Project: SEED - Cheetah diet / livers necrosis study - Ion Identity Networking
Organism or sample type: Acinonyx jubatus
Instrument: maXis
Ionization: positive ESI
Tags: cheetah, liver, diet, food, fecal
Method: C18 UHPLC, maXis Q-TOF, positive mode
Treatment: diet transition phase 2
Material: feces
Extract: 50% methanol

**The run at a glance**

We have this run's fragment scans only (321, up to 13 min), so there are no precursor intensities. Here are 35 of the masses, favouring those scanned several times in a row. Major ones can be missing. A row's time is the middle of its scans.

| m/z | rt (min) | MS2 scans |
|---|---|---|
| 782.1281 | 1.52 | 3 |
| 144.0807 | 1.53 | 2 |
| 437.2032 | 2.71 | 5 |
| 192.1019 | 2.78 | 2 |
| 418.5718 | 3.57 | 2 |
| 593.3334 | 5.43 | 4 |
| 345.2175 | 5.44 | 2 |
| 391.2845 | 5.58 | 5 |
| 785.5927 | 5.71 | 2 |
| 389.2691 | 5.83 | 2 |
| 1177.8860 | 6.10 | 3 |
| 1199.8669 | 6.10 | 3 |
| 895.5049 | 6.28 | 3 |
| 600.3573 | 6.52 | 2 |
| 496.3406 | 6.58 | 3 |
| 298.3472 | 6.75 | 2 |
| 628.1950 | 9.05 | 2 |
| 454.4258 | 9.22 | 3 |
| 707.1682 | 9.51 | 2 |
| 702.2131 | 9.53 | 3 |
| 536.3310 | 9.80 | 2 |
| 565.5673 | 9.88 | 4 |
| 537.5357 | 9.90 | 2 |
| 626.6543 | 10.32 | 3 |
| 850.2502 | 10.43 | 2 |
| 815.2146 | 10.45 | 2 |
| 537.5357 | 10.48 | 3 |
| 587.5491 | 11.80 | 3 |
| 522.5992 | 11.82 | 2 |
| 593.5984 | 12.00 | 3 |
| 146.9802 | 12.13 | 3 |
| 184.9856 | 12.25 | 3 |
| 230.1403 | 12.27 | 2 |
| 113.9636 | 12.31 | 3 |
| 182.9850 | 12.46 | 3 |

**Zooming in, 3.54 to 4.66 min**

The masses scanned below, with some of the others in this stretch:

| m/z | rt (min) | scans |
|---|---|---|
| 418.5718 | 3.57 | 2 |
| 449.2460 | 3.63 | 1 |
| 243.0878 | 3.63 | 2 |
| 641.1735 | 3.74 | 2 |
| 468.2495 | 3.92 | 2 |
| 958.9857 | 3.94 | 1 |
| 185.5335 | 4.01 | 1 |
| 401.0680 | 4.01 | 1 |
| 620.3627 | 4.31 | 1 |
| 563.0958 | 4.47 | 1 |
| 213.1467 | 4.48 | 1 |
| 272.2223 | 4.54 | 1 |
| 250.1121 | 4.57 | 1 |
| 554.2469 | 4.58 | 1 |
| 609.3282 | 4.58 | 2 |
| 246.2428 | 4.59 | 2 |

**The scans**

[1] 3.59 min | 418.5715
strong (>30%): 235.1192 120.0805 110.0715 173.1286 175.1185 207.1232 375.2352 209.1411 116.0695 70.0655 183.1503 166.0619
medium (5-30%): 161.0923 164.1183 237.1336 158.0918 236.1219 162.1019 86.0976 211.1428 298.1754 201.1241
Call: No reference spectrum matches. No confident formula. Fragments with one fitting formula: 173.1286 C8H17N2O2+, 164.1183 C9H14N3+, 161.0923 C6H13N2O3+, 120.0805 C8H10N+, 110.0715 C5H8N3+, 70.0655 C4H8N+. Commonly read as 120.0805 (phenylalanine immonium), 110.0715 (histidine immonium), 70.0655 (proline immonium), though other structures fit.

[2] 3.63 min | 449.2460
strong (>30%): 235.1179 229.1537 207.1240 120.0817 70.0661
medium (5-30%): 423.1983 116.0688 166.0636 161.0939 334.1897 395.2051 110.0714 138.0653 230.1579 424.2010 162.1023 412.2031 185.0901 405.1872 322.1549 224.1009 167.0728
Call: Reads as magnesium adduct ion (MgC17H37N4O8+).

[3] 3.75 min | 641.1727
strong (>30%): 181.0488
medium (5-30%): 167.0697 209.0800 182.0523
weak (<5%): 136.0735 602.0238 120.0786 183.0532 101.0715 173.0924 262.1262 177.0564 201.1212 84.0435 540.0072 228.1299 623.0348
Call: Ion formula probably C28H33O17+.
Peaks: 167.0697 = C9H11O3+; 181.0488 = C9H9O4+; 209.0800 = C11H13O4+

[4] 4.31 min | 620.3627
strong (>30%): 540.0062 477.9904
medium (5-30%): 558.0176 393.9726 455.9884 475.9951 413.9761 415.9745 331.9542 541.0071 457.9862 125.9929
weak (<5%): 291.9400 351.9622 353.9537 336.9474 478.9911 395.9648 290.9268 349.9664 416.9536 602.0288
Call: Ion formula probably C31H50N5O8+. This scan alone may not settle the call. Some main peaks are unassigned, so the spectrum may be mixed.

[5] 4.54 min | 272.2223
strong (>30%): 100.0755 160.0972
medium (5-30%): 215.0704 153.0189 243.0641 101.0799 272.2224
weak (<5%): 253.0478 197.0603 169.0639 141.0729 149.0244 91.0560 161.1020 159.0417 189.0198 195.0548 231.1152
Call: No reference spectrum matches. Ranked ion formulas (unconfirmed): C15H30NO3+ 0.64. The first would be C15H29NO3 as [M+H]+. Under C15H30NO3+: fragment formulas: 160.0972 C7H14NO3+, 100.0755 C5H10NO+.

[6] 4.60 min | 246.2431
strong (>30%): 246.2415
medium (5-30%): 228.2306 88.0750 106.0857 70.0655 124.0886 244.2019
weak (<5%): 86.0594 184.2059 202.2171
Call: Ion formula C14H32NO2+; adduct and structure open.
Peaks: 184.2059 = C12H26N+ loss of C2H6O2; 202.2171 = C12H28NO+ loss of C2H4O; 246.2415 = C14H32NO2+ precursor

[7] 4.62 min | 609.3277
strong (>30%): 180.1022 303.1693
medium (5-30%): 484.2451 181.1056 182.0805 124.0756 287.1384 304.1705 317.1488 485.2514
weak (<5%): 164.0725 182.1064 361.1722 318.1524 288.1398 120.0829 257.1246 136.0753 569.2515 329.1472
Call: C33H45N4O7+; most likely C33H44N4O7 as [M+H]+. No structure assigned. Class: Tetrapyrroles and derivatives.
Peaks: 124.0756 = C7H10NO+; 180.1022 = C10H14NO2+; 182.0805 = C9H12NO3+; 287.1384 = C16H19N2O3+; 303.1693 = C17H23N2O3+; 317.1488 = C17H21N2O4+; 484.2451 = C26H34N3O6+

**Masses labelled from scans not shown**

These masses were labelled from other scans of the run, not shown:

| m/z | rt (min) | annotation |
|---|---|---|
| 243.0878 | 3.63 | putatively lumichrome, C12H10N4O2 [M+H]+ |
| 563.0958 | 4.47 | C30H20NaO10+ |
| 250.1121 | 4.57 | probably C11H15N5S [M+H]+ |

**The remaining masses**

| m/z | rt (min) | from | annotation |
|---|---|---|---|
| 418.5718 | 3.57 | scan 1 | not assigned |
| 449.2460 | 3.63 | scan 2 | probably a magnesium adduct ion |
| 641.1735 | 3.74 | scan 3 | tentatively C28H33O17+ |
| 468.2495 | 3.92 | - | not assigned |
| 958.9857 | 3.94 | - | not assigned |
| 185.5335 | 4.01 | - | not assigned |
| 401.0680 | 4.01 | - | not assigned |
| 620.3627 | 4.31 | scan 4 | tentatively C31H50N5O8+ (the spectrum may be mixed) |
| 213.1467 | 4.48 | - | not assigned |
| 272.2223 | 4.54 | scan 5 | not assigned |
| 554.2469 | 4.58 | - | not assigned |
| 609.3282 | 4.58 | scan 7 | probably C33H44N4O7 [M+H]+ |
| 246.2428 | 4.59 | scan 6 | C14H32NO2+ |